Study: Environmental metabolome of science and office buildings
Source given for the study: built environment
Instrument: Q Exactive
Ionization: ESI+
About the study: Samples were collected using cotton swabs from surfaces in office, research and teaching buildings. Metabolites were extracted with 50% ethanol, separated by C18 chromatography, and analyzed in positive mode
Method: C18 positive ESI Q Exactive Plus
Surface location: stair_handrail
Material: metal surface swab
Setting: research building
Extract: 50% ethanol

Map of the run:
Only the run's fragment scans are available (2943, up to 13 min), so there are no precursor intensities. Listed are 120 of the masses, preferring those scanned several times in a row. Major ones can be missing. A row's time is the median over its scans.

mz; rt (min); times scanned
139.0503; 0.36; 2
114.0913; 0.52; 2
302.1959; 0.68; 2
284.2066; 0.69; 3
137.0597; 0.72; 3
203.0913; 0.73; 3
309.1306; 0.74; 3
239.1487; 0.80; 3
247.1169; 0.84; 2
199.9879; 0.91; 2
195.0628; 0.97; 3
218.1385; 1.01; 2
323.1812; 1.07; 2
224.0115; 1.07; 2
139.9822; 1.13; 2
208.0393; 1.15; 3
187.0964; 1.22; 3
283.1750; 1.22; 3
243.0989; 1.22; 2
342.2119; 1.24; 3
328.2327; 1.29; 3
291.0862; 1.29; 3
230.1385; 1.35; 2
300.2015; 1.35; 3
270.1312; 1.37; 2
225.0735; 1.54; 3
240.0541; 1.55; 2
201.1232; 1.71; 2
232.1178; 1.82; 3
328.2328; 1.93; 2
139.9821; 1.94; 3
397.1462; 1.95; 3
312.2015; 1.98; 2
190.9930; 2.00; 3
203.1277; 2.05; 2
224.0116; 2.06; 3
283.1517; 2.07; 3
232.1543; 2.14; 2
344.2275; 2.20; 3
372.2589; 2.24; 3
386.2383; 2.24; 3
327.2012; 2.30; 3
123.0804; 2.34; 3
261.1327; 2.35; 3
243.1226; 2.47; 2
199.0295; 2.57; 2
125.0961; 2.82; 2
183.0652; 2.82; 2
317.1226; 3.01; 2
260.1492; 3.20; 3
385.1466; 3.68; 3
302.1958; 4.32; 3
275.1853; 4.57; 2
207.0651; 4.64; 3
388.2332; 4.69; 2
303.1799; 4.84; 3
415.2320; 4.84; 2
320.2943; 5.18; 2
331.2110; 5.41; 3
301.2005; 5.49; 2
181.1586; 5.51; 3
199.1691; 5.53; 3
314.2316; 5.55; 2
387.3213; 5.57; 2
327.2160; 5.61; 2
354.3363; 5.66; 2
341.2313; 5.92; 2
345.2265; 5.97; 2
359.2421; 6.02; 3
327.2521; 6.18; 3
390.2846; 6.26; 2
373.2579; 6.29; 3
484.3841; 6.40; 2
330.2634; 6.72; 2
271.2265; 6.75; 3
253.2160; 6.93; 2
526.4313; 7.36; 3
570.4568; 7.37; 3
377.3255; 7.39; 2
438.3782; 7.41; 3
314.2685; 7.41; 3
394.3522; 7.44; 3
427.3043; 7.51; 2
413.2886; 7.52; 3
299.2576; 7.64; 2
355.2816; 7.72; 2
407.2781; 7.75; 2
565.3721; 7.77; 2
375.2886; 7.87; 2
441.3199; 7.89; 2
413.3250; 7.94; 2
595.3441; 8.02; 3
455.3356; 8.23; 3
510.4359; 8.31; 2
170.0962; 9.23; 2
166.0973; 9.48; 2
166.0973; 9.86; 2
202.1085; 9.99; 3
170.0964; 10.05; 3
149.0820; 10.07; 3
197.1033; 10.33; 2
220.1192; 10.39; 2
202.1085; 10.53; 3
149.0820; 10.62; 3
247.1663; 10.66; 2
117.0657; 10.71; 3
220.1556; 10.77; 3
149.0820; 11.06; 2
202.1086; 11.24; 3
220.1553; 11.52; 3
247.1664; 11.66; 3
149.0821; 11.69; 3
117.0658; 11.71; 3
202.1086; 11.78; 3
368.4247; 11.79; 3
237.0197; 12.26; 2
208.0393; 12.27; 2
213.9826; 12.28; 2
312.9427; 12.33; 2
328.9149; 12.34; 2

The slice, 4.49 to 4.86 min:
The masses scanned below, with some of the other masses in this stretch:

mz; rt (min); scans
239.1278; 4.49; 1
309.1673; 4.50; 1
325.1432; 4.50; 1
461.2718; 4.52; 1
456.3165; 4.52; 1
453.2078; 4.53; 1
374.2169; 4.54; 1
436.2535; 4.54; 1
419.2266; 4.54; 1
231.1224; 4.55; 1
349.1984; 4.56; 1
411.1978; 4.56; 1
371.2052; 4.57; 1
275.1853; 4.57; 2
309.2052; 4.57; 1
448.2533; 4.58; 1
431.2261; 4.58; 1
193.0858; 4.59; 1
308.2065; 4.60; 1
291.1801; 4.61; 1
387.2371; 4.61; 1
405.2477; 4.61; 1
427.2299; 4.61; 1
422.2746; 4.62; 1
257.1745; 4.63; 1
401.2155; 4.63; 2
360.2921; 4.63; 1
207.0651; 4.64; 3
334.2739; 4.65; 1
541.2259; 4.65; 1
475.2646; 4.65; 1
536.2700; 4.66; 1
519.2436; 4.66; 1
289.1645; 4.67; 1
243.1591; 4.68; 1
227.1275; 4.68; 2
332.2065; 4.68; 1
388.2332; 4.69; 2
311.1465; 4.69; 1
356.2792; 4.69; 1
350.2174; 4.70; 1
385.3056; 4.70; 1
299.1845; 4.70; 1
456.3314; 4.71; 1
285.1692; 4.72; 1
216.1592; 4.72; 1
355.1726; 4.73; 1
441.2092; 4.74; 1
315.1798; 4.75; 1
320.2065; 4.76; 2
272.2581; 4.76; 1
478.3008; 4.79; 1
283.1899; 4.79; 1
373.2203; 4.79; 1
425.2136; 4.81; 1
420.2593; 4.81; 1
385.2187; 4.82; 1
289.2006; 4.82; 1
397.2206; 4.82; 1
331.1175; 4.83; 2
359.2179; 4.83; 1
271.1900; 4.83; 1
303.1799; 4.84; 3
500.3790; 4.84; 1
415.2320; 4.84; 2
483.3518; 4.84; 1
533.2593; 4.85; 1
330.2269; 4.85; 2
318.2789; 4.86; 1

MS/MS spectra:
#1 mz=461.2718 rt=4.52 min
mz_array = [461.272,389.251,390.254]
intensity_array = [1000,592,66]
Likely formula C21H42O9 ([M+Na]+, ion C21H42NaO9+). Estimated probability 0.78.
Structure candidates for C21H42O9 [M+Na]+, most likely first:
  24% CC(O)COC(C)COC(C)COC(C)COC(C)COC(C)COCCC(=O)O
  11% CC(O)COC(C)COC(C)COC(C)COC(C)COC(C)COC(C)C(=O)O (in silico)
  65% not listed
Peak assignments:
  389.251 = C18H38NaO7+ (loss of C3H4O2)
  461.272 = precursor

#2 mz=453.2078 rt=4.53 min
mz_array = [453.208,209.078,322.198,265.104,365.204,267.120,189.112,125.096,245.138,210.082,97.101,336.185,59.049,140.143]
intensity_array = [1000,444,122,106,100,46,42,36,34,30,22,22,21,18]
Likely formula C21H34O9 ([M+Na]+, ion C21H34NaO9+). Estimated probability 0.85.
Peak assignments:
  59.049 = C3H7O+
  97.101 = C7H13+
  125.096 = C8H13O+
  189.112 = C9H17O4+
  209.078 = C9H14NaO4+
  245.138 = C12H21O5+
  265.104 = C12H18NaO5+
  267.120 = C12H20NaO5+
  453.208 = precursor

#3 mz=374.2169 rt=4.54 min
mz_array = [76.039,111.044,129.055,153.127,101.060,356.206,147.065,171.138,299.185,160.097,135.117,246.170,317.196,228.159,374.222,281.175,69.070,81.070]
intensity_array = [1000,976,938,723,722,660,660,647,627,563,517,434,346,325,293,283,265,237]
Likely formula C18H31NO7 ([M+H]+, ion C18H32NO7+). Estimated probability 0.96.
Peak assignments:
  69.070 = C5H9+
  76.039 = C2H6NO2+
  81.070 = C6H9+
  101.060 = C5H9O2+
  111.044 = C6H7O2+
  129.055 = C6H9O3+
  135.117 = C10H15+
  147.065 = C6H11O4+
  153.127 = C10H17O+
  160.097 = C7H14NO3+
  171.138 = C10H19O2+
  228.159 = C12H22NO3+
  246.170 = C12H24NO4+
  281.175 = C16H25O4+ (loss of C2H7NO3)
  299.185 = C16H27O5+ (loss of C2H5NO2)
  317.196 = C16H29O6+ (loss of C2H3NO)
  356.206 = C18H30NO6+ (loss of H2O)

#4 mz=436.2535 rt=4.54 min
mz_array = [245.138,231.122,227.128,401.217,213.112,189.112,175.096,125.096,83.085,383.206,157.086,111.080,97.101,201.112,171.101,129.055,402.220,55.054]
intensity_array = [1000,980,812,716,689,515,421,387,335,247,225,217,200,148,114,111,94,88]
Ion formula probably C20H38NO9+.
Peak assignments:
  55.054 = C4H7+
  83.085 = C6H11+
  97.101 = C7H13+
  111.080 = C7H11O+
  125.096 = C8H13O+
  129.055 = C6H9O3+
  157.086 = C8H13O3+
  171.101 = C9H15O3+
  175.096 = C8H15O4+
  189.112 = C9H17O4+
  201.112 = C10H17O4+
  213.112 = C11H17O4+
  227.128 = C12H19O4+
  231.122 = C11H19O5+
  245.138 = C12H21O5+
  383.206 = C20H31O7+ (loss of 2 H2O + NH3)
  401.217 = C20H33O8+ (loss of H2O + NH3)

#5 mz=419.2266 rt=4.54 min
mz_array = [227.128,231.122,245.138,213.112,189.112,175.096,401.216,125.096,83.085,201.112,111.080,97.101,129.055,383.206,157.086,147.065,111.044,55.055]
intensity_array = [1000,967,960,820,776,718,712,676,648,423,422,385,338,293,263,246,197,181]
Ion formula probably C20H35O9+.
Peak assignments:
  55.055 = C4H7+
  83.085 = C6H11+
  97.101 = C7H13+
  111.044 = C6H7O2+
  111.080 = C7H11O+
  125.096 = C8H13O+
  129.055 = C6H9O3+
  147.065 = C6H11O4+
  157.086 = C8H13O3+
  175.096 = C8H15O4+
  189.112 = C9H17O4+
  201.112 = C10H17O4+
  213.112 = C11H17O4+
  227.128 = C12H19O4+
  231.122 = C11H19O5+
  245.138 = C12H21O5+
  383.206 = C20H31O7+ (loss of 2 H2O)
  401.216 = C20H33O8+ (loss of H2O)

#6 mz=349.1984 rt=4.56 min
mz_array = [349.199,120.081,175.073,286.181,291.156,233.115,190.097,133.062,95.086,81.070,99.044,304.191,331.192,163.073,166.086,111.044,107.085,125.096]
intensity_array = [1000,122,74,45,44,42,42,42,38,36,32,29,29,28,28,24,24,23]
Low-mass fragments fit 125.096 C8H13O+, 120.081 C8H10N+, 111.044 C6H7O2+, 107.085 C8H11+, 99.044 C5H7O2+, 95.086 C7H11+, 81.070 C6H9+. Possible markers: 120.081 (phenylalanine immonium).

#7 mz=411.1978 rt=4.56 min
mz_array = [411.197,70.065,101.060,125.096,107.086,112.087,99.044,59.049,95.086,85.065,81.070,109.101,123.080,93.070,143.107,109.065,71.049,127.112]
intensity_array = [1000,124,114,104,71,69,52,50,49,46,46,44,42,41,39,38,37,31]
Ranked ion formulas (unconfirmed): C17H27N6O6+ 0.25; C16H31N2O10+ 0.10. Low-mass fragments fit 143.107 C8H15O2+, 127.112 C8H15O+, 125.096 C8H13O+, 123.080 C8H11O+, 112.087 C5H10N3+, 109.101 C8H13+, 109.065 C7H9O+, 107.086 C8H11+, 101.060 C5H9O2+, 99.044 C5H7O2+, 95.086 C7H11+, 93.070 C7H9+, 85.065 C5H9O+, 81.070 C6H9+, 71.049 C4H7O+, 70.065 C4H8N+, 59.049 C3H7O+. Possible markers: 70.065 (proline immonium).

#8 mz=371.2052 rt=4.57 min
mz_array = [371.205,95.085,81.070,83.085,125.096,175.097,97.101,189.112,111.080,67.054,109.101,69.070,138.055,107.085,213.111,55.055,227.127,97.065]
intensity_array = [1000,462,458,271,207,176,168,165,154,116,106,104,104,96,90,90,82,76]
Ranked ion formulas (unconfirmed): C19H31O7+ 0.60. Under C19H31O7+: assigned product ions: 227.127 C12H19O4+, 213.111 C11H17O4+, 189.112 C9H17O4+, 175.097 C8H15O4+, 125.096 C8H13O+, 111.080 C7H11O+, 109.101 C8H13+, 107.085 C8H11+, 97.101 C7H13+, 97.065 C6H9O+, 95.085 C7H11+, 83.085 C6H11+, 81.070 C6H9+, 69.070 C5H9+, 67.054 C5H7+, 55.055 C4H7+.

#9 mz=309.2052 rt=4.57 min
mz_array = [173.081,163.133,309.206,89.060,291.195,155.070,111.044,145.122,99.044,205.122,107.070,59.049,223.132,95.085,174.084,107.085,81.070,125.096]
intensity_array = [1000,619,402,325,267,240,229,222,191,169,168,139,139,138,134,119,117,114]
Ion formula C18H29O4+; adduct and structure open. A better scan would help confirm this. Estimated probability 0.93.
Peak assignments:
  59.049 = C3H7O+
  81.070 = C6H9+
  95.085 = C7H11+
  99.044 = C5H7O2+
  107.070 = C4H11O3+
  107.085 = C8H11+
  111.044 = C6H7O2+
  125.096 = C8H13O+
  145.122 = C8H17O2+
  155.070 = C8H11O3+
  163.133 = C8H19O3+
  173.081 = C8H13O4+
  205.122 = C13H17O2+
  223.132 = C13H19O3+ (loss of C5H10O)
  291.195 = C18H27O3+ (loss of H2O)
  309.206 = precursor

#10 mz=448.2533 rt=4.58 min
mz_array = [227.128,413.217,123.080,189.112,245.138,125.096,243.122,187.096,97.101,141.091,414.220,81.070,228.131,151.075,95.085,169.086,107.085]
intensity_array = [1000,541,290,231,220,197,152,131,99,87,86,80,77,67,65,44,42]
Appears at about the same time as scan 2, and together they fit one molecule, C21H34O9, as [M+Na]+ there and [M+NH4]+ here. The ion is then C21H38NO9+.
Peak assignments:
  81.070 = C6H9+
  95.085 = C7H11+
  97.101 = C7H13+
  107.085 = C8H11+
  123.080 = C8H11O+
  125.096 = C8H13O+
  141.091 = C8H13O2+
  151.075 = C9H11O2+
  169.086 = C9H13O3+
  187.096 = C9H15O4+
  189.112 = C9H17O4+
  227.128 = C12H19O4+
  243.122 = C12H19O5+
  245.138 = C12H21O5+
  413.217 = C21H33O8+ (loss of H2O + NH3)

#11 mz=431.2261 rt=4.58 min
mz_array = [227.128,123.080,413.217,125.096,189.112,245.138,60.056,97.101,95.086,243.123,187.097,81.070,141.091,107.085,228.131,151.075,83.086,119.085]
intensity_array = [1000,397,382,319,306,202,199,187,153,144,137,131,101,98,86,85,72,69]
Elutes with scan 2, and the two masses fit one molecule, C21H34O9, as [M+Na]+ there and [M+H]+ here. The ion is then C21H35O9+.
Peak assignments:
  81.070 = C6H9+
  83.086 = C6H11+
  95.086 = C7H11+
  97.101 = C7H13+
  107.085 = C8H11+
  119.085 = C9H11+
  123.080 = C8H11O+
  125.096 = C8H13O+
  141.091 = C8H13O2+
  151.075 = C9H11O2+
  187.097 = C9H15O4+
  189.112 = C9H17O4+
  227.128 = C12H19O4+
  243.123 = C12H19O5+
  245.138 = C12H21O5+
  413.217 = C21H33O8+ (loss of H2O)

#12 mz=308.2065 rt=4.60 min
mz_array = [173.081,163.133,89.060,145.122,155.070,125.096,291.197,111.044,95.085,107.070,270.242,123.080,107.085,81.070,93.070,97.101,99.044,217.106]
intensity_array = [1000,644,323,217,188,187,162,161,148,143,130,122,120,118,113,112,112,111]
Ion formula C14H30NO6+; adduct and structure open. Estimated probability 1.00.
Peak assignments:
  81.070 = C6H9+
  89.060 = C4H9O2+
  93.070 = C7H9+
  95.085 = C7H11+
  97.101 = C7H13+
  99.044 = C5H7O2+
  107.070 = C4H11O3+
  107.085 = C8H11+
  111.044 = C6H7O2+
  123.080 = C8H11O+
  125.096 = C8H13O+
  145.122 = C8H17O2+
  155.070 = C8H11O3+
  163.133 = C8H19O3+

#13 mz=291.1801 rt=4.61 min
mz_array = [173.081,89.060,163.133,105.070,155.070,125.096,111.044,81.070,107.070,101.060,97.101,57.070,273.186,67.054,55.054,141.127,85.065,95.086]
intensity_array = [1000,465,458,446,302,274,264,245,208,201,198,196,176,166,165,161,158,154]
Likely formula C14H26O6 ([M+H]+, ion C14H27O6+). Estimated probability 0.93.
Structure candidates for C14H26O6 [M+H]+, most likely first:
  46% 6-[2-(2-butoxyethoxy)ethoxy]-6-oxohexanoic acid, CCCCOCCOCCOC(=O)CCCCC(=O)O
  54% not listed
Peak assignments:
  55.054 = C4H7+
  57.070 = C4H9+
  67.054 = C5H7+
  81.070 = C6H9+
  85.065 = C5H9O+
  89.060 = C4H9O2+
  95.086 = C7H11+
  97.101 = C7H13+
  101.060 = C5H9O2+
  105.070 = C8H9+
  107.070 = C4H11O3+
  111.044 = C6H7O2+
  125.096 = C8H13O+
  141.127 = C9H17O+
  155.070 = C8H11O3+
  163.133 = C8H19O3+
  173.081 = C8H13O4+

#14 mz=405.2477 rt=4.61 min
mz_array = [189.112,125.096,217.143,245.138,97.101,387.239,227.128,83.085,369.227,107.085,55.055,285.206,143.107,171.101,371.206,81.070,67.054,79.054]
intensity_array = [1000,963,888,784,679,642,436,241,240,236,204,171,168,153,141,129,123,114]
Ion formula probably C20H37O8+.
Peak assignments:
  55.055 = C4H7+
  67.054 = C5H7+
  79.054 = C6H7+
  81.070 = C6H9+
  83.085 = C6H11+
  97.101 = C7H13+
  107.085 = C8H11+
  125.096 = C8H13O+
  143.107 = C8H15O2+
  171.101 = C9H15O3+
  189.112 = C9H17O4+
  217.143 = C11H21O4+
  227.128 = C12H19O4+
  245.138 = C12H21O5+
  285.206 = C16H29O4+
  369.227 = C20H33O6+ (loss of 2 H2O)
  371.206 = C19H31O7+
  387.239 = C20H35O7+ (loss of H2O)

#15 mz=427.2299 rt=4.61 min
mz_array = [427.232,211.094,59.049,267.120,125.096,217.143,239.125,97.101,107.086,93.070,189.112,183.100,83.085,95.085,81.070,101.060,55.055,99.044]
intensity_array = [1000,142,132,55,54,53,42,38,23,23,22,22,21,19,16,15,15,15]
Ion formula probably C20H36NaO8+.
Peak assignments:
  55.055 = C4H7+
  59.049 = C3H7O+
  81.070 = C6H9+
  83.085 = C6H11+
  93.070 = C7H9+
  95.085 = C7H11+
  97.101 = C7H13+
  99.044 = C5H7O2+
  101.060 = C5H9O2+
  107.086 = C8H11+
  125.096 = C8H13O+
  183.100 = C8H16NaO3+
  189.112 = C9H17O4+
  211.094 = C9H16NaO4+
  217.143 = C11H21O4+
  239.125 = C11H20NaO4+
  267.120 = C12H20NaO5+
  427.232 = precursor

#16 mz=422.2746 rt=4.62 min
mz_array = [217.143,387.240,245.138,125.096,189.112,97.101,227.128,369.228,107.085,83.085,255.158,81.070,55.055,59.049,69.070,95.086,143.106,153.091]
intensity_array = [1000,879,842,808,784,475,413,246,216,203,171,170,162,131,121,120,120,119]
Ion formula probably C20H40NO8+.
Peak assignments:
  55.055 = C4H7+
  59.049 = C3H7O+
  69.070 = C5H9+
  81.070 = C6H9+
  83.085 = C6H11+
  95.086 = C7H11+
  97.101 = C7H13+
  107.085 = C8H11+
  125.096 = C8H13O+
  143.106 = C8H15O2+
  153.091 = C9H13O2+
  189.112 = C9H17O4+
  217.143 = C11H21O4+
  227.128 = C12H19O4+
  245.138 = C12H21O5+
  369.228 = C20H33O6+ (loss of 2 H2O + NH3)

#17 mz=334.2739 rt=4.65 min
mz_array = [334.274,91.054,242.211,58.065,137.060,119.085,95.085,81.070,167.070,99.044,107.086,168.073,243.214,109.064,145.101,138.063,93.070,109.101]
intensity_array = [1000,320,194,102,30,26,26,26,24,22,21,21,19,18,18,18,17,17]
Likely formula C21H36NO2 ([M]+, ion C21H36NO2+). Estimated probability 0.89.
Structure candidates for C21H36NO2 [M]+, most likely first:
  22% C[N+](C)(CCCCCCCCCCCC(=O)O)Cc1ccccc1 (in silico)
  78% not listed
Peak assignments:
  58.065 = C3H8N+
  81.070 = C6H9+
  91.054 = C7H7+
  93.070 = C7H9+
  95.085 = C7H11+
  99.044 = C5H7O2+
  107.086 = C8H11+
  109.064 = C7H9O+
  109.101 = C8H13+
  119.085 = C9H11+
  137.060 = C8H9O2+
  145.101 = C11H13+
  242.211 = C14H28NO2+ (loss of C7H8)
  334.274 = precursor

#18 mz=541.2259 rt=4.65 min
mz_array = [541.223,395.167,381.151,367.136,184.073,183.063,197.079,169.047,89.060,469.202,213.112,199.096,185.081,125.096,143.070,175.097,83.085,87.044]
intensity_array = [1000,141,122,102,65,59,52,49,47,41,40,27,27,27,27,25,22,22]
Ranked ion formulas (unconfirmed): C24H38NaO12+ 0.24. Neutral losses: C6H10O4 to 395.167. Low-mass fragments fit 143.070 C7H11O3+, 125.096 C8H13O+, 89.060 C4H9O2+, 87.044 C4H7O2+, 83.085 C6H11+. Possible markers: 89.060 (polyethylene glycol unit).

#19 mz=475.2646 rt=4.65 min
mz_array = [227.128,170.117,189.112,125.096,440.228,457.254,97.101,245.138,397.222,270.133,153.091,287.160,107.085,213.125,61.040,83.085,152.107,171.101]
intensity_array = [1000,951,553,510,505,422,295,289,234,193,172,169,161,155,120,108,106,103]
Ion formula probably C22H39N2O9+. Estimated probability 0.59.
Peak assignments:
  83.085 = C6H11+
  97.101 = C7H13+
  107.085 = C8H11+
  125.096 = C8H13O+
  152.107 = C9H14NO+
  153.091 = C9H13O2+
  170.117 = C9H16NO2+
  171.101 = C9H15O3+
  189.112 = C9H17O4+
  227.128 = C12H19O4+
  245.138 = C12H21O5+
  270.133 = C13H20NO5+
  287.160 = C13H23N2O5+
  397.222 = C21H33O7+ (loss of CH6N2O2)
  440.228 = C22H34NO8+ (loss of H2O + NH3)
  457.254 = C22H37N2O8+ (loss of H2O)

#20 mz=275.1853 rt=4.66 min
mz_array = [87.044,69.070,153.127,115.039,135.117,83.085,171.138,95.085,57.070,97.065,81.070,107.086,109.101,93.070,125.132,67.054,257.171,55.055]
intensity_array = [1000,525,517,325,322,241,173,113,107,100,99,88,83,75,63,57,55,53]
Likely formula C14H26O5 ([M+H]+, ion C14H27O5+). Estimated probability 0.94.
Peak assignments:
  55.055 = C4H7+
  57.070 = C4H9+
  67.054 = C5H7+
  69.070 = C5H9+
  81.070 = C6H9+
  83.085 = C6H11+
  87.044 = C4H7O2+
  93.070 = C7H9+
  95.085 = C7H11+
  97.065 = C6H9O+
  107.086 = C8H11+
  109.101 = C8H13+
  115.039 = C5H7O3+
  125.132 = C9H17+
  135.117 = C10H15+
  153.127 = C10H17O+
  171.138 = C10H19O2+

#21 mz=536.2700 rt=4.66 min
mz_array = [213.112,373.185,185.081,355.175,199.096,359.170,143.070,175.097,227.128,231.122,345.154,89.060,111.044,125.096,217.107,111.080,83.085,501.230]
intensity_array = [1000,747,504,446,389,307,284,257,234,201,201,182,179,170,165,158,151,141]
Ion formula probably C24H42NO12+.
Peak assignments:
  83.085 = C6H11+
  89.060 = C4H9O2+
  111.044 = C6H7O2+
  111.080 = C7H11O+
  125.096 = C8H13O+
  143.070 = C7H11O3+
  175.097 = C8H15O4+
  185.081 = C9H13O4+
  199.096 = C10H15O4+
  213.112 = C11H17O4+
  217.107 = C10H17O5+
  227.128 = C12H19O4+
  231.122 = C11H19O5+
  345.154 = C16H25O8+
  355.175 = C18H27O7+
  359.170 = C17H27O8+
  373.185 = C18H29O8+

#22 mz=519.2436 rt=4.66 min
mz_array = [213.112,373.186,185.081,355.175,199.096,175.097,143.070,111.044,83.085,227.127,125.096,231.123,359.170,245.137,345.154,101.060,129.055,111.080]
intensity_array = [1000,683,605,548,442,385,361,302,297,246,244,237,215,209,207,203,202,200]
Ion formula probably C24H39O12+. Estimated probability 0.63.
Peak assignments:
  83.085 = C6H11+
  101.060 = C5H9O2+
  111.044 = C6H7O2+
  111.080 = C7H11O+
  125.096 = C8H13O+
  129.055 = C6H9O3+
  143.070 = C7H11O3+
  175.097 = C8H15O4+
  185.081 = C9H13O4+
  199.096 = C10H15O4+
  213.112 = C11H17O4+
  227.127 = C12H19O4+
  231.123 = C11H19O5+
  245.137 = C12H21O5+
  345.154 = C16H25O8+
  355.175 = C18H27O7+
  359.170 = C17H27O8+
  373.186 = C18H29O8+

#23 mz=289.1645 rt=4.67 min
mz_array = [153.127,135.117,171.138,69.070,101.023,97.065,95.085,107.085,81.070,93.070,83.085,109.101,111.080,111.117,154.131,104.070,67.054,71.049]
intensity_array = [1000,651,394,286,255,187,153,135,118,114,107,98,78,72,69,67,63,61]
Likely formula C14H24O6 ([M+H]+, ion C14H25O6+). Estimated probability 0.86.
Peak assignments:
  67.054 = C5H7+
  69.070 = C5H9+
  71.049 = C4H7O+
  81.070 = C6H9+
  83.085 = C6H11+
  93.070 = C7H9+
  95.085 = C7H11+
  97.065 = C6H9O+
  101.023 = C4H5O3+
  107.085 = C8H11+
  109.101 = C8H13+
  111.080 = C7H11O+
  111.117 = C8H15+
  135.117 = C10H15+
  153.127 = C10H17O+
  171.138 = C10H19O2+

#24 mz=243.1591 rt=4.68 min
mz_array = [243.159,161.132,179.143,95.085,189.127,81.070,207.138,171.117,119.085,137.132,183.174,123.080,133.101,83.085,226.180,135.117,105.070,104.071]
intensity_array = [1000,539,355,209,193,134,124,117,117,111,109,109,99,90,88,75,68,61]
A weak lead: FA 13:2;O2, C13H22O4, [M+H]+. Estimated probability 0.50.
Peak assignments:
  81.070 = C6H9+
  83.085 = C6H11+
  95.085 = C7H11+
  105.070 = C8H9+
  119.085 = C9H11+
  123.080 = C8H11O+
  133.101 = C10H13+
  135.117 = C10H15+
  137.132 = C10H17+
  161.132 = C12H17+
  171.117 = C13H15+
  179.143 = C12H19O+ (loss of CH2O2 + H2O)
  189.127 = C13H17O+ (loss of 3 H2O)
  207.138 = C13H19O2+ (loss of 2 H2O)
  243.159 = precursor

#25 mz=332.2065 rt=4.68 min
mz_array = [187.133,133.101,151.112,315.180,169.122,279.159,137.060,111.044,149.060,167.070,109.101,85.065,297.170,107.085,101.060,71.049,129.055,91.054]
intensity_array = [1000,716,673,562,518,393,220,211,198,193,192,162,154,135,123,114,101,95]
Likely formula C16H26O6 ([M+NH4]+, ion C16H30NO6+). Estimated probability 0.99.
Peak assignments:
  71.049 = C4H7O+
  85.065 = C5H9O+
  91.054 = C7H7+
  101.060 = C5H9O2+
  107.085 = C8H11+
  109.101 = C8H13+
  111.044 = C6H7O2+
  129.055 = C6H9O3+
  133.101 = C10H13+
  137.060 = C8H9O2+
  149.060 = C9H9O2+
  151.112 = C10H15O+
  167.070 = C9H11O3+
  169.122 = C10H17O2+
  187.133 = C10H19O3+
  279.159 = C16H23O4+ (loss of 2 H2O + NH3)
  297.170 = C16H25O5+ (loss of H2O + NH3)
  315.180 = C16H27O6+ (loss of NH3)

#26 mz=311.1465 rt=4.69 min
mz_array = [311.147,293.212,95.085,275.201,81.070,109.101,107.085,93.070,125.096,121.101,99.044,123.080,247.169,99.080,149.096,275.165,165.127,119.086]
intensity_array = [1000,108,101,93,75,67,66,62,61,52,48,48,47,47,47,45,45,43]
Comes out with scan 23, and together they fit one molecule, C14H24O6, as [M+H]+ there and [M+Na]+ here. The ion is then C14H24NaO6+.
Peak assignments:
  81.070 = C6H9+
  93.070 = C7H9+
  95.085 = C7H11+
  99.044 = C5H7O2+
  99.080 = C6H11O+
  107.085 = C8H11+
  109.101 = C8H13+
  119.086 = C9H11+
  121.101 = C9H13+
  123.080 = C8H11O+
  125.096 = C8H13O+
  149.096 = C10H13O+
  165.127 = C11H17O+
  311.147 = precursor

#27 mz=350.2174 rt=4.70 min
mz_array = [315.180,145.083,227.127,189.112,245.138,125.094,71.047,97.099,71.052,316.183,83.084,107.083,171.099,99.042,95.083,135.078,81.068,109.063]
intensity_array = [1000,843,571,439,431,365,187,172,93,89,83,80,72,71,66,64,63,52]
Ion formula probably C16H32NO7+. This ion alone may not settle the call.

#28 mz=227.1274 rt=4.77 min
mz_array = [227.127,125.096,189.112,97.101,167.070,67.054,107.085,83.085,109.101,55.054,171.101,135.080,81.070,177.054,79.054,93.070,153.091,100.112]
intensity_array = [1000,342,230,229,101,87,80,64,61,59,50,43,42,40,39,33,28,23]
Ion formula C12H19O4+; adduct and structure open. May be an in-source fragment. Estimated probability 0.99.
Peak assignments:
  55.054 = C4H7+
  67.054 = C5H7+
  79.054 = C6H7+
  81.070 = C6H9+
  83.085 = C6H11+
  93.070 = C7H9+
  97.101 = C7H13+
  107.085 = C8H11+
  109.101 = C8H13+
  125.096 = C8H13O+
  135.080 = C9H11O+ (loss of C3H8O3)
  153.091 = C9H13O2+ (loss of C3H6O2)
  167.070 = C9H11O3+ (loss of C3H8O)
  171.101 = C9H15O3+ (loss of C3H4O)
  189.112 = C9H17O4+ (loss of C3H2)
  227.127 = precursor

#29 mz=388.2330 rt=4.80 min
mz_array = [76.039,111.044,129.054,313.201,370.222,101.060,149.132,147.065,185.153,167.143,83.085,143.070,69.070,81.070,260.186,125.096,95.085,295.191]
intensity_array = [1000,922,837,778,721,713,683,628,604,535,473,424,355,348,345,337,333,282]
Likely formula C19H33NO7 ([M+H]+, ion C19H34NO7+). Estimated probability 1.00.
Structure candidates for C19H33NO7 [M+H]+, most likely first:
  15% O=C(O)CCCCC(=O)OCCCCCCCCCCC(=O)NCC(=O)O (in silico)
  85% not listed
Peak assignments:
  69.070 = C5H9+
  76.039 = C2H6NO2+
  81.070 = C6H9+
  83.085 = C6H11+
  95.085 = C7H11+
  101.060 = C5H9O2+
  111.044 = C6H7O2+
  125.096 = C8H13O+
  129.054 = C6H9O3+
  143.070 = C7H11O3+
  147.065 = C6H11O4+
  149.132 = C11H17+
  167.143 = C11H19O+
  185.153 = C11H21O2+
  260.186 = C13H26NO4+
  295.191 = C17H27O4+ (loss of C2H7NO3)
  313.201 = C17H29O5+ (loss of C2H5NO2)
  370.222 = C19H32NO6+ (loss of H2O)

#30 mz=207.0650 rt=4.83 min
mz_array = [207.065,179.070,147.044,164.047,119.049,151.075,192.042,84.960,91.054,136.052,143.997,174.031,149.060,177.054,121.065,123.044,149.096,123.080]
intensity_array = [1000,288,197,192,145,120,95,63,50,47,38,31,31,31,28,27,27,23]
Likely formula C11H10O4 ([M+H]+, ion C11H11O4+). Estimated probability 0.97.
Peak assignments:
  91.054 = C7H7+
  119.049 = C8H7O+ (loss of C3H4O3)
  121.065 = C8H9O+ (loss of C3H2O3)
  123.044 = C7H7O2+ (loss of C4H4O2)
  123.080 = C8H11O+ (loss of C3O3)
  136.052 = C8H8O2+•
  147.044 = C9H7O2+ (loss of C2H4O2)
  149.060 = C9H9O2+ (loss of C2H2O2)
  151.075 = C9H11O2+ (loss of C2O2)
  164.047 = C9H8O3+•
  174.031 = C10H6O3+•
  177.054 = C10H9O3+ (loss of CH2O)
  179.070 = C10H11O3+ (loss of CO)
  192.042 = C10H8O4+•
  207.065 = precursor

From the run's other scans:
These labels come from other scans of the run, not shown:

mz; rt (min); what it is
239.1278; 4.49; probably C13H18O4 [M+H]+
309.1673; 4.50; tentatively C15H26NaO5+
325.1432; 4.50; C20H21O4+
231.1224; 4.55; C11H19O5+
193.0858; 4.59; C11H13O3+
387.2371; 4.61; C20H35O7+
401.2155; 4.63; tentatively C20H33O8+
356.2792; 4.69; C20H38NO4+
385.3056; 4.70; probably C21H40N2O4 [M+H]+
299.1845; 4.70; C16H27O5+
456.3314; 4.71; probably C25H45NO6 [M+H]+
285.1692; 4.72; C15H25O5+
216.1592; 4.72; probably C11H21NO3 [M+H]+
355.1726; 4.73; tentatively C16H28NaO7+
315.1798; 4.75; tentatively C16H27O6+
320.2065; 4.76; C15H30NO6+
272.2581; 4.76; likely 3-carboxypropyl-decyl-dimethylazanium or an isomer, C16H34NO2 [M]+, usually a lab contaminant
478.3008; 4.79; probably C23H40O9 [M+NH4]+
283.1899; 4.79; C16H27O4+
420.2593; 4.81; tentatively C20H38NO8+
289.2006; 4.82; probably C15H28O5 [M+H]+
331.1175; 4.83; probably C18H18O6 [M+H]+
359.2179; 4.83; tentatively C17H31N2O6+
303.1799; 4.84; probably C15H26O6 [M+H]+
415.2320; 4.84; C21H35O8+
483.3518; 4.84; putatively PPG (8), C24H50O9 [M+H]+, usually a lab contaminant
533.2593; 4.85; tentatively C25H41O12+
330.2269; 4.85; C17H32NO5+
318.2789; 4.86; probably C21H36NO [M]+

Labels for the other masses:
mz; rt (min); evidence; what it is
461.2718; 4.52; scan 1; probably C21H42O9 [M+Na]+
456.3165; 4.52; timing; probably [M+NH4]+ of the molecule that gives 461.2718 (C21H42O9)
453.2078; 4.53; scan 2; probably C21H34O9 [M+Na]+
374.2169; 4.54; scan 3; probably C18H31NO7 [M+H]+
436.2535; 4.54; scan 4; tentatively C20H38NO9+
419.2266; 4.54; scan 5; tentatively C20H35O9+
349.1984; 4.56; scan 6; unknown
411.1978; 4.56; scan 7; unknown
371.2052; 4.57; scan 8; unknown
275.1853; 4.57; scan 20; probably C14H26O5 [M+H]+
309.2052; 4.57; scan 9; probably C18H29O4+
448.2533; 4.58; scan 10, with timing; probably [M+NH4]+ of the molecule that gives 453.2078 (C21H34O9)
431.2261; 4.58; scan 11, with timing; probably [M+H]+ of the molecule that gives 453.2078 (C21H34O9)
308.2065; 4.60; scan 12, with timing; probably [M+NH4]+ of the molecule that gives 291.1801 (C14H26O6)
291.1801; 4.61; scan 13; probably C14H26O6 [M+H]+
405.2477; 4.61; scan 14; tentatively C20H37O8+
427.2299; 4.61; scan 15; tentatively C20H36NaO8+
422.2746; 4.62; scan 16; tentatively C20H40NO8+
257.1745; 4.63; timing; probably [M+H-H2O]+ of the molecule that gives 275.1853 (C14H26O5)
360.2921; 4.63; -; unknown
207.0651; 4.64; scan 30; probably C11H10O4 [M+H]+
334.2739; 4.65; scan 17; probably C21H36NO2 [M]+
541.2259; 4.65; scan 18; unknown
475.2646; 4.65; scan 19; tentatively C22H39N2O9+
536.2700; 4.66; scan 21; tentatively C24H42NO12+
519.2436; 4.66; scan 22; tentatively C24H39O12+
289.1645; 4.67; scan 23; probably C14H24O6 [M+H]+
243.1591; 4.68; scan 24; tentatively FA 13:2;O2, C13H22O4 [M+H]+
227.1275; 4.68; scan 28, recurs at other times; C12H19O4+ (perhaps background, or a peak's tail)
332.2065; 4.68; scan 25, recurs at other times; probably C16H26O6 [M+NH4]+ (perhaps background, or a peak's tail)
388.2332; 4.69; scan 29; probably C19H33NO7 [M+H]+
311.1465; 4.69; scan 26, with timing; probably [M+Na]+ of the molecule that gives 289.1645 (C14H24O6)
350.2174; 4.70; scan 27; tentatively C16H32NO7+
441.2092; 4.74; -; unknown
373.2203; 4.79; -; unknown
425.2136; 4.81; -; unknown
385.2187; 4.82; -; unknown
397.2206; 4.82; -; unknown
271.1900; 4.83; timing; probably [M+H-H2O]+ of the molecule that gives 289.2006 (C15H28O5)
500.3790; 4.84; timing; probably [M+NH4]+ of the molecule that gives 483.3518 (putatively PPG (8)), usually a lab contaminant

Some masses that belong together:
- At 4.52 min, 2 masses probably come from one molecule, C21H42O9: 461.2718 [M+Na]+ and 456.3165 [M+NH4]+.
- At 4.53 min, 3 masses probably come from one molecule, C21H34O9: 453.2078 [M+Na]+, 431.2261 [M+H]+ and 448.2533 [M+NH4]+.
- At 4.57 min, 2 masses probably come from one molecule, C14H26O5: 275.1853 [M+H]+ and 257.1745 [M+H-H2O]+.
- At 4.61 min, 2 masses probably come from one molecule, C14H26O6: 291.1801 [M+H]+ and 308.2065 [M+NH4]+.
- At 4.67 min, 2 masses probably come from one molecule, C14H24O6: 289.1645 [M+H]+ and 311.1465 [M+Na]+.
- At 4.82 min, 2 masses probably come from one molecule, C15H28O5: 289.2006 [M+H]+ and 271.1900 [M+H-H2O]+.
- At 4.84 min, 2 masses probably come from one molecule, putatively PPG (8) (C24H50O9), usually a lab contaminant: 483.3518 [M+H]+ and 500.3790 [M+NH4]+.